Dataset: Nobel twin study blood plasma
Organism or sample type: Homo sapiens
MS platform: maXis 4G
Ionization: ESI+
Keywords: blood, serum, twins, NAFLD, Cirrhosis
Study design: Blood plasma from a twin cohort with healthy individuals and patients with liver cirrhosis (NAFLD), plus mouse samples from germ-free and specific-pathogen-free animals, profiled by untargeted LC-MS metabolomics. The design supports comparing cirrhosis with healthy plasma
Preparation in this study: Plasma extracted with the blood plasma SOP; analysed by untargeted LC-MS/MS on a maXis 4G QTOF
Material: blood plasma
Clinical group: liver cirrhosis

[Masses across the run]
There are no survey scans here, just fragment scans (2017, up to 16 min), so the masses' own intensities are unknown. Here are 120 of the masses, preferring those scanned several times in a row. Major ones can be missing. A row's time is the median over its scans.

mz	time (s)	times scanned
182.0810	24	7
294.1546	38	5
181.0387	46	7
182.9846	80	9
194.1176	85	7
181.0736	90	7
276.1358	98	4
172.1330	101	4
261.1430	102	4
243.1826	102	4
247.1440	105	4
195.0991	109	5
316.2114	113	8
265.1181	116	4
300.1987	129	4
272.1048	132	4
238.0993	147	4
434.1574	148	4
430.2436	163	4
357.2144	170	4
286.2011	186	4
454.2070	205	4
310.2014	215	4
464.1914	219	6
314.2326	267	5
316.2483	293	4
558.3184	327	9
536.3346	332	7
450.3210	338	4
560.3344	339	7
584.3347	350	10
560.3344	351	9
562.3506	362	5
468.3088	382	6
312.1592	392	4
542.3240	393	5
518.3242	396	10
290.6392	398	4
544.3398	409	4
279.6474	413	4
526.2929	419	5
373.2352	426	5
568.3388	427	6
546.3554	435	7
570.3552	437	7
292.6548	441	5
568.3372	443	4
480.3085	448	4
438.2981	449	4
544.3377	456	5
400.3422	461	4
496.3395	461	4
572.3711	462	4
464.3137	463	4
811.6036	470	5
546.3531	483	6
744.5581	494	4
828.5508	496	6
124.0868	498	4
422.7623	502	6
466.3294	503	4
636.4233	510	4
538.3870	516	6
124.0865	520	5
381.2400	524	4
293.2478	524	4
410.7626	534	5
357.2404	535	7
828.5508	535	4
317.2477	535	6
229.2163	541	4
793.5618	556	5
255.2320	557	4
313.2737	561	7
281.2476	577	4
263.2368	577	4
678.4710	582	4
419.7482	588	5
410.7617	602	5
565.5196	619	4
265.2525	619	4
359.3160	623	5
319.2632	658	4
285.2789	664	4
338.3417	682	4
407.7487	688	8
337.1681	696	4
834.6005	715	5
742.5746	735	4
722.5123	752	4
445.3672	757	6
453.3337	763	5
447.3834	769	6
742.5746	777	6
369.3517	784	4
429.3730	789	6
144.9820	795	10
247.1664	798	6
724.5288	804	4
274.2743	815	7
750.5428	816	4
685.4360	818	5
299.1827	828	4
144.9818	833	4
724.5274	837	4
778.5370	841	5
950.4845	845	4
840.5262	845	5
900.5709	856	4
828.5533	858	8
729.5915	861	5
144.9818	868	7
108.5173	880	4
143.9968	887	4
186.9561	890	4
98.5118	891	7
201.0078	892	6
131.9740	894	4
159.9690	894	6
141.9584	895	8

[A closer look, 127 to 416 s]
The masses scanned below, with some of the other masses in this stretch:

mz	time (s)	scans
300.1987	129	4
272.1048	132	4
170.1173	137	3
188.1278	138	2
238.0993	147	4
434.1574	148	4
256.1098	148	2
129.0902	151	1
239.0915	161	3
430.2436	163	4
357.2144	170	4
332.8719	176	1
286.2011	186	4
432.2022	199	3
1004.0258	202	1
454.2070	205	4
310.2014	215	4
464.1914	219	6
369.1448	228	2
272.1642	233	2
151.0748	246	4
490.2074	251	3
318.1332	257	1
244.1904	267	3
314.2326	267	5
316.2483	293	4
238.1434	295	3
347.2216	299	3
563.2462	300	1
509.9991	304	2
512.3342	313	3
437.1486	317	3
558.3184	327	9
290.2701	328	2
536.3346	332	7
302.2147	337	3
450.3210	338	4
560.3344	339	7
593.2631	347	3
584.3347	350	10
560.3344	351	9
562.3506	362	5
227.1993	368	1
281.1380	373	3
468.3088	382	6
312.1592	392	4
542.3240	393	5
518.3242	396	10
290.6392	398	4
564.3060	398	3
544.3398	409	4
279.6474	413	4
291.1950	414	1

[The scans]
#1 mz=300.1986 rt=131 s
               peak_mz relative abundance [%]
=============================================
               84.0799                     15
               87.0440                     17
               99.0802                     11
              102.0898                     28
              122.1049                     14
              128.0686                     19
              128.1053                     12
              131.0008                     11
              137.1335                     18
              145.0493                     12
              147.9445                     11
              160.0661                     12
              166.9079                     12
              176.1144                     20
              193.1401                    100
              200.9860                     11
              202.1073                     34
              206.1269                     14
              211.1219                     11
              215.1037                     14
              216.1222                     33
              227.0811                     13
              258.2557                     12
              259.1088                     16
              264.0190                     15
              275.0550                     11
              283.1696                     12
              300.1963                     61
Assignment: Low-mass fragments fit 99.0802 C6H11O+, 87.0440 C4H7O2+.

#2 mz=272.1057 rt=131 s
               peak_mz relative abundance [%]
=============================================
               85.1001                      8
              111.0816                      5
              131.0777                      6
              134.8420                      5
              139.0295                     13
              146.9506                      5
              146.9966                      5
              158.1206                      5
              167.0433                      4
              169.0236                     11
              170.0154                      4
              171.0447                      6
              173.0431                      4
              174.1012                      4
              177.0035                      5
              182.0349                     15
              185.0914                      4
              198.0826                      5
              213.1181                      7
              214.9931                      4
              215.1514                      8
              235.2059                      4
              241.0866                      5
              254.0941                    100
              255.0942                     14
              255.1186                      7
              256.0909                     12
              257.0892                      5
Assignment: Ion C13H19ClNO3+, likely [M+H]+ of C13H18ClNO3; structure open. A better scan would help confirm this.
Assigned peaks:
- 254.0941 C13H17ClNO2+ loss of H2O
- 139.0295 C8H8Cl+
- 85.1001 C6H13+

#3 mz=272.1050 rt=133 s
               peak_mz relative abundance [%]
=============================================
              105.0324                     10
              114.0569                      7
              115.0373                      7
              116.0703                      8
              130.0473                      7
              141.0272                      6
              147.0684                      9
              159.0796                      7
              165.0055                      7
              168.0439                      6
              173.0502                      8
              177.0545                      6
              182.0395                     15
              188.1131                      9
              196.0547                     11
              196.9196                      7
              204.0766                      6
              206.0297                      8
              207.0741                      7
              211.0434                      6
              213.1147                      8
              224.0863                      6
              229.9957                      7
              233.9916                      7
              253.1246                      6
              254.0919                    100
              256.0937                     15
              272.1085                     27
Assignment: Tentative composition C13H19ClNO3+.

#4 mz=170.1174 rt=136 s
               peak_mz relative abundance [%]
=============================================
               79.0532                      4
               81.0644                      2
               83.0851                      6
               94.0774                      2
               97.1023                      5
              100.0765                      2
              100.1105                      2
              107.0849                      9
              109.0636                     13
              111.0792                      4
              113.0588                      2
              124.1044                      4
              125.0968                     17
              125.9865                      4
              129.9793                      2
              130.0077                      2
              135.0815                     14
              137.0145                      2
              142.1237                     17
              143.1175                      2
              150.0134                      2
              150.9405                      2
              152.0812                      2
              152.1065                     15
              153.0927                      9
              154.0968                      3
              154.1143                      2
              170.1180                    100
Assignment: Ion formula C9H16NO2+; adduct and structure open.

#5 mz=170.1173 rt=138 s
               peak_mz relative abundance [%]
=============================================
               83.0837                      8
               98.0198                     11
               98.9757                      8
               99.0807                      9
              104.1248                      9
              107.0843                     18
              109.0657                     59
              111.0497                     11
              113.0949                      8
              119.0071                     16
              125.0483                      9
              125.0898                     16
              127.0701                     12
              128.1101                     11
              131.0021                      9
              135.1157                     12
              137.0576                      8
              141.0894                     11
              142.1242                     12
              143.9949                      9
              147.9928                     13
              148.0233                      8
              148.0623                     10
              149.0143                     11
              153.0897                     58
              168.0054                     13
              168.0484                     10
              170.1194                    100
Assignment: Neutral losses: NH3 to 153.0897.

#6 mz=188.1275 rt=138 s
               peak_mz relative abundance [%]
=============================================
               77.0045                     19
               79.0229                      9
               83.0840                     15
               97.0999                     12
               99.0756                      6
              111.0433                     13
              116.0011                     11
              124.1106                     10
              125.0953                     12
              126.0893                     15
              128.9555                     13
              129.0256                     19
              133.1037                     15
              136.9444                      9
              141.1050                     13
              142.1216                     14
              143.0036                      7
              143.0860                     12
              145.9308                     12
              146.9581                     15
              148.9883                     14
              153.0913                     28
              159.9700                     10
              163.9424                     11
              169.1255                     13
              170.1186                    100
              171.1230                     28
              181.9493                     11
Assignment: Ion formula C9H18NO3+; adduct and structure open. A better scan would help confirm this. Much of the strong signal is not assigned to this ion.

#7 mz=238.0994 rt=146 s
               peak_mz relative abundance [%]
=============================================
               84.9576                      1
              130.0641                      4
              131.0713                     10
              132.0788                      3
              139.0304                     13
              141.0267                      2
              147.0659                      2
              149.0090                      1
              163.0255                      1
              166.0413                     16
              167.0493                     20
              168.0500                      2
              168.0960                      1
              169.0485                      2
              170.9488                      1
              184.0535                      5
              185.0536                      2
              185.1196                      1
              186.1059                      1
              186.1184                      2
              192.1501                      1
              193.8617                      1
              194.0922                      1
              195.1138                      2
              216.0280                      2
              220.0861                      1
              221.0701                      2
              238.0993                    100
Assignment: [M+H-H2O]+ of C13H18ClNO2; best candidate, uncertain: Radafaxine, CC1NC(C)(C)COC1(O)c1cccc(Cl)c1. A better scan would help confirm this.
Assigned peaks:
- 238.0993 C13H17ClNO+ (precursor)
- 167.0493 C9H10ClN+•
- 166.0413 C9H9ClN+ loss of C4H8O
- 139.0304 C8H8Cl+ loss of C5H9NO
- 130.0641 C9H8N+
Candidates for C13H18ClNO2 [M+H-H2O]+, with the chance of each:
- Radafaxine, CC1NC(C)(C)COC1(O)c1cccc(Cl)c1 (0.63)
- hydroxybupropion, CC(NC(C)(C)CO)C(=O)c1cccc(Cl)c1 (0.21)
- none of these (0.16)

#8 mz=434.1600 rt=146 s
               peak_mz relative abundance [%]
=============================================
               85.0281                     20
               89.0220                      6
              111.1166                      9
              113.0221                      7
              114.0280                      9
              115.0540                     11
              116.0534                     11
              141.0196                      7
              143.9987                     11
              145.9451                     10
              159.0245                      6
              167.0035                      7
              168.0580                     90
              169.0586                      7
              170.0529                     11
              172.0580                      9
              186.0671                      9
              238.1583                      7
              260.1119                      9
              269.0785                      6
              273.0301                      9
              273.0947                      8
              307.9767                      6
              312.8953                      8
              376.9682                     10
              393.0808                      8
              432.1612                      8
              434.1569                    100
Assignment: Low-mass fragments fit 115.0540 C9H7+, 111.1166 C8H15+, 85.0281 C4H5O2+.

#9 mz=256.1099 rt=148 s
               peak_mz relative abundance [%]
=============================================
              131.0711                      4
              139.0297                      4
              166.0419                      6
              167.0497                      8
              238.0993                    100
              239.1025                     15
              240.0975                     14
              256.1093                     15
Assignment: Neutral formula C13H18ClNO2 ([M+H]+); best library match Radafaxine, SMILES CC1NC(C)(C)COC1(O)c1cccc(Cl)c1. The isomer hydroxybupropion (CC(NC(C)(C)CO)C(=O)c1cccc(Cl)c1) fits about as well. Class: Oxazinanes.
Assigned peaks:
- 256.1093 C13H19ClNO2+ (precursor)
- 238.0993 C13H17ClNO+ loss of H2O
- 166.0419 C9H9ClN+ loss of C4H10O2
- 139.0297 C8H8Cl+

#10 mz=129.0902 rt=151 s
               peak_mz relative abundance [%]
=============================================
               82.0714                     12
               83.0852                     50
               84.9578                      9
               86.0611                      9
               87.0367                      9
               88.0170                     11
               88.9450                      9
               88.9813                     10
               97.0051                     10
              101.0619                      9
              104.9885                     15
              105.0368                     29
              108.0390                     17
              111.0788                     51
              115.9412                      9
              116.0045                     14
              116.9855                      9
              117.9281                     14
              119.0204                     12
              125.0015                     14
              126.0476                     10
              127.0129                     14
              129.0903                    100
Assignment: Neutral losses: H2O to 111.0788, CH2O2 to 83.0852. Low-mass fragments fit 83.0852 C6H11+.

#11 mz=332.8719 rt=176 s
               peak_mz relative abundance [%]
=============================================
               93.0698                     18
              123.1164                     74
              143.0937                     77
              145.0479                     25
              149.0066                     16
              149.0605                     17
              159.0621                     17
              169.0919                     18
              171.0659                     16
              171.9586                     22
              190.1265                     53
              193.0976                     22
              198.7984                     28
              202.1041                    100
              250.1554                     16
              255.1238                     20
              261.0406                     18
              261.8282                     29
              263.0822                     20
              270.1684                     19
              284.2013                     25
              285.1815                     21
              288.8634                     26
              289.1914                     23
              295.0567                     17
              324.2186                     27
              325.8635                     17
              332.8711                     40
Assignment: Low-mass fragments fit 123.1164 C9H15+, 93.0698 C7H9+.

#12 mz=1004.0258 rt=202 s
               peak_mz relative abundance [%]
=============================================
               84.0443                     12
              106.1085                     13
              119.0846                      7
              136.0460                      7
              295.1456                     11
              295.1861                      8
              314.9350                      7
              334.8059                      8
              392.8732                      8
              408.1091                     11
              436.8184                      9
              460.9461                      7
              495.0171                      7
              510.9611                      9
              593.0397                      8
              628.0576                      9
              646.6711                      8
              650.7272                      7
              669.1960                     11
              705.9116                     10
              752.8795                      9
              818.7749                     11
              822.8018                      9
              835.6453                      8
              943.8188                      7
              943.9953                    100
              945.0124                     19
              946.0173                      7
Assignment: Low-mass fragments fit 119.0846 C9H11+, 84.0443 C4H6NO+.

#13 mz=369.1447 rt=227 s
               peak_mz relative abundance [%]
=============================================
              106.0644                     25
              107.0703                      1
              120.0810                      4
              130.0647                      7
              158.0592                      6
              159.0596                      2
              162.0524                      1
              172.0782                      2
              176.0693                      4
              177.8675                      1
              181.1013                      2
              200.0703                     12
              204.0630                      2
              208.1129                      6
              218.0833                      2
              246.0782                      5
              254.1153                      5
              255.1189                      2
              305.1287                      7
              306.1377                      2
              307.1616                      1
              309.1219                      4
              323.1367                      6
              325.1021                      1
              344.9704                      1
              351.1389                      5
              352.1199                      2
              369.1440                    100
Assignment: Ion C20H21N2O5+, likely [M+H]+ of C20H20N2O5; structure open. Likely class: Carboxylic acids and derivatives.
Assigned peaks:
- 369.1440 C20H21N2O5+ (precursor)
- 309.1219 C18H17N2O3+ loss of C2H4O2
- 305.1287 C19H17N2O2+ loss of CH2O2 + H2O
- 246.0782 C16H10N2O+•
- 200.0703 C12H10NO2+
- 181.1013 C14H13+
- 176.0693 C10H10NO2+
- 158.0592 C10H8NO+
- 130.0647 C9H8N+
- 120.0810 C8H10N+
- 106.0644 C7H8N+
Candidates for C20H20N2O5 [M+H]+, with the chance of each:
- O=C(O)CC(N=Cc1ccccc1)C(=O)NC(Cc1ccccc1)C(=O)O (in silico) (0.13)
- O=C(O)CC1NC(c2ccccc2)N(C(Cc2ccccc2)C(=O)O)C1=O (in silico) (0.05)
- none of these (0.82)

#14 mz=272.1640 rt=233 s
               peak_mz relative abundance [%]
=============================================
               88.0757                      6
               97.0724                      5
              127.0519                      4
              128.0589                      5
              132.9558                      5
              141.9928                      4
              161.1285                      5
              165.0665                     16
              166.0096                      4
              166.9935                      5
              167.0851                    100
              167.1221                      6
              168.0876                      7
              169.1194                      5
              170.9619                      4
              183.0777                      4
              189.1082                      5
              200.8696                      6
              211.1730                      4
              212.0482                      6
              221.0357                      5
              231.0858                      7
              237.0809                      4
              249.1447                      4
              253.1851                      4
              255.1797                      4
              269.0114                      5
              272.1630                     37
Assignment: Ion formula C17H22NO2+; adduct and structure open.
Assigned peaks:
- 272.1630 C17H22NO2+ (precursor)
- 167.0851 C13H11+
- 88.0757 C4H10NO+

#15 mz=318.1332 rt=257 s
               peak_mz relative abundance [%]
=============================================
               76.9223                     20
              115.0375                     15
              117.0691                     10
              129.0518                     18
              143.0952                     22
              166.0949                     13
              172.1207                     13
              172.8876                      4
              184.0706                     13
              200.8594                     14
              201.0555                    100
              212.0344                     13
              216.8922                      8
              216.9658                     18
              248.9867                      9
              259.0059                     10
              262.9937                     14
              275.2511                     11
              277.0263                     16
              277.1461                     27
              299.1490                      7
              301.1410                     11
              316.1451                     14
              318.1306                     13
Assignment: Ion formula C17H20NO5+; adduct and structure open. A better scan would help confirm this. Much of the strong signal is not assigned to this ion.

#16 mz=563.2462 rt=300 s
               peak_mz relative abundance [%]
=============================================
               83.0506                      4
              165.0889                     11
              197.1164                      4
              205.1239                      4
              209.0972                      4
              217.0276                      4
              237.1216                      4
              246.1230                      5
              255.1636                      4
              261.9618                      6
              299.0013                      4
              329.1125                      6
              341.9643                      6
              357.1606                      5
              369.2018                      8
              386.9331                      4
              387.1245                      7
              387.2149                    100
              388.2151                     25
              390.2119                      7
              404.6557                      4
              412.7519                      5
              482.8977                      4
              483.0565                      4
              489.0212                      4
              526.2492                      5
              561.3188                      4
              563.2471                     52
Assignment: Ion formula C27H40NaO11+; adduct and structure open.
Assigned peaks:
- 563.2471 C27H40NaO11+ (precursor)
- 387.2149 C23H31O5+
- 387.1245 C15H24NaO10+
- 369.2018 C21H30NaO4+
- 197.1164 C11H17O3+
- 165.0889 C8H14NaO2+

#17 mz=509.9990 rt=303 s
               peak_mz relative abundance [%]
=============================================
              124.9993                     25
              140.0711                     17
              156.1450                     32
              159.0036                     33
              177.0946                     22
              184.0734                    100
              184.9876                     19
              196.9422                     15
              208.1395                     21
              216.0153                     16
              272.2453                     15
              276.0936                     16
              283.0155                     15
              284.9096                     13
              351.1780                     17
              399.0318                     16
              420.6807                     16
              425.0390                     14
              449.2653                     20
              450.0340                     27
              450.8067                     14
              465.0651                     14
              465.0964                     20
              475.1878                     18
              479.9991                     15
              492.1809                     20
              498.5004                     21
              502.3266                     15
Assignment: No annotation.

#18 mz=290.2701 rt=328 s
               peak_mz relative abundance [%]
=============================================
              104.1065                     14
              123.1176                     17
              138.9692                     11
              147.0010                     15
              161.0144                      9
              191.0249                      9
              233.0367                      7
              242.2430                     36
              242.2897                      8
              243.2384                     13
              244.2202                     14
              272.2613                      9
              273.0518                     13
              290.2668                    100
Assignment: Tentative composition C16H36NO3+. A better scan would help confirm this.

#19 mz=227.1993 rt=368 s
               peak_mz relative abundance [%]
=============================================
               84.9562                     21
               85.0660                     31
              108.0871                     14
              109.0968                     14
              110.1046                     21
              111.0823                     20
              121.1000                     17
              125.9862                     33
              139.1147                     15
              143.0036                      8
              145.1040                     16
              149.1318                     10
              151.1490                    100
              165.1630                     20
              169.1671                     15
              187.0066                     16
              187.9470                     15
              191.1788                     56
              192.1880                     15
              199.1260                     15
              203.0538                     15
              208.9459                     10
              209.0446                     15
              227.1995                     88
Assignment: Neutral losses: 2 H2O to 191.1788. Low-mass fragments fit 165.1630 C12H21+.

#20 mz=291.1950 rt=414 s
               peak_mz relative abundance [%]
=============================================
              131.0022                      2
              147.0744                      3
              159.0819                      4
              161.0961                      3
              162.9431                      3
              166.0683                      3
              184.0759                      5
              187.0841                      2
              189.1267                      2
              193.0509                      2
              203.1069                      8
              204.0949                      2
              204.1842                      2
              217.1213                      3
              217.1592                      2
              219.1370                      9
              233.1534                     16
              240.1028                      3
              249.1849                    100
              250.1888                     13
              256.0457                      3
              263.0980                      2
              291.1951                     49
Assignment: Ion formula C18H27O3+; adduct and structure open.
Assigned peaks:
- 291.1951 C18H27O3+ (precursor)
- 249.1849 C16H25O2+ loss of C2H2O
- 233.1534 C15H21O2+ loss of C3H6O
- 219.1370 C14H19O2+ loss of C4H8O
- 203.1069 C13H15O2+ loss of C5H12O
Candidates, with the chance of each:
- COC(=O)CC(O)c1cc(C(C)(C)C)c(O)c(C(C)(C)C)c1 as [M+H-H2O]+ (0.08)
- 1-(3,5-ditert-butyl-4-hydroxyphenyl)butane-1,3-dione, CC(=O)CC(=O)c1cc(C(C)(C)C)c(O)c(C(C)(C)C)c1 as [M+H]+ (0.05)
- none of these (0.87)

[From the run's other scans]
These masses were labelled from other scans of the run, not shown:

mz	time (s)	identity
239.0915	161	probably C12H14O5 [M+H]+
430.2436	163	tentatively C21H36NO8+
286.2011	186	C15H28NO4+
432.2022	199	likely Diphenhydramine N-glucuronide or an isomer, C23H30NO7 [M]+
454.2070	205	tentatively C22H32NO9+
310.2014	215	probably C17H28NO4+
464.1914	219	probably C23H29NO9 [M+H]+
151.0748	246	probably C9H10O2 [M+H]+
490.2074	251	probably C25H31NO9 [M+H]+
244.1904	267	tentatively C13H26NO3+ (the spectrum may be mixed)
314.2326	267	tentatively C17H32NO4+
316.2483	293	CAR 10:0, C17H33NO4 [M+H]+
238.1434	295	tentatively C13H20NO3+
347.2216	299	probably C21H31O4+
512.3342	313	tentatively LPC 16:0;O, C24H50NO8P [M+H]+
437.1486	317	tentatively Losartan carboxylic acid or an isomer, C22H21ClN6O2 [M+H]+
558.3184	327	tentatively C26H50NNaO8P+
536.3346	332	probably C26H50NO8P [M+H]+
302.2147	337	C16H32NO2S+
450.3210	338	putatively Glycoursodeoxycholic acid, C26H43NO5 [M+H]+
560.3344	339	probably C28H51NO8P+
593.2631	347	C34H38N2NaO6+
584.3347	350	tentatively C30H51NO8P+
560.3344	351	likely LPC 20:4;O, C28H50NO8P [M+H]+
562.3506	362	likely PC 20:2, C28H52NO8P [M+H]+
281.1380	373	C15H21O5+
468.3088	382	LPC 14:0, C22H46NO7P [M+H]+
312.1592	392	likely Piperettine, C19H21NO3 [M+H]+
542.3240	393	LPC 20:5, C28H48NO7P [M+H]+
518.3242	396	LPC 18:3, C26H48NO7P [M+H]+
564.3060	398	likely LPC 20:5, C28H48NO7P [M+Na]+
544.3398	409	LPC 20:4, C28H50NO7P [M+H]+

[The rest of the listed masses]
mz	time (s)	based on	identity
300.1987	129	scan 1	not assigned
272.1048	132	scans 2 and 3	probably C13H18ClNO3 [M+H]+
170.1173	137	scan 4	probably C9H16NO2+
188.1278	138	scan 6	probably C9H18NO3+ (the spectrum may be mixed)
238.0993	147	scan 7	tentatively Radafaxine, C13H18ClNO2 [M+H-H2O]+
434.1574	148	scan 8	not assigned
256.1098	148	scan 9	putatively Radafaxine or an isomer, C13H18ClNO2 [M+H]+
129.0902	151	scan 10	not assigned
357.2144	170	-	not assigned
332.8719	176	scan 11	not assigned
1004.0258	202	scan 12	not assigned
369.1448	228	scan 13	probably C20H20N2O5 [M+H]+
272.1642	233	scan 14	C17H22NO2+
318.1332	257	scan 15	probably C17H20NO5+ (the spectrum may be mixed)
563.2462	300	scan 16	C27H40NaO11+
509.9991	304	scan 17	not assigned
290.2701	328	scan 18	tentatively C16H36NO3+
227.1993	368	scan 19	not assigned
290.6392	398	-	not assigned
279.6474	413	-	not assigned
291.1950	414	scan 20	C18H27O3+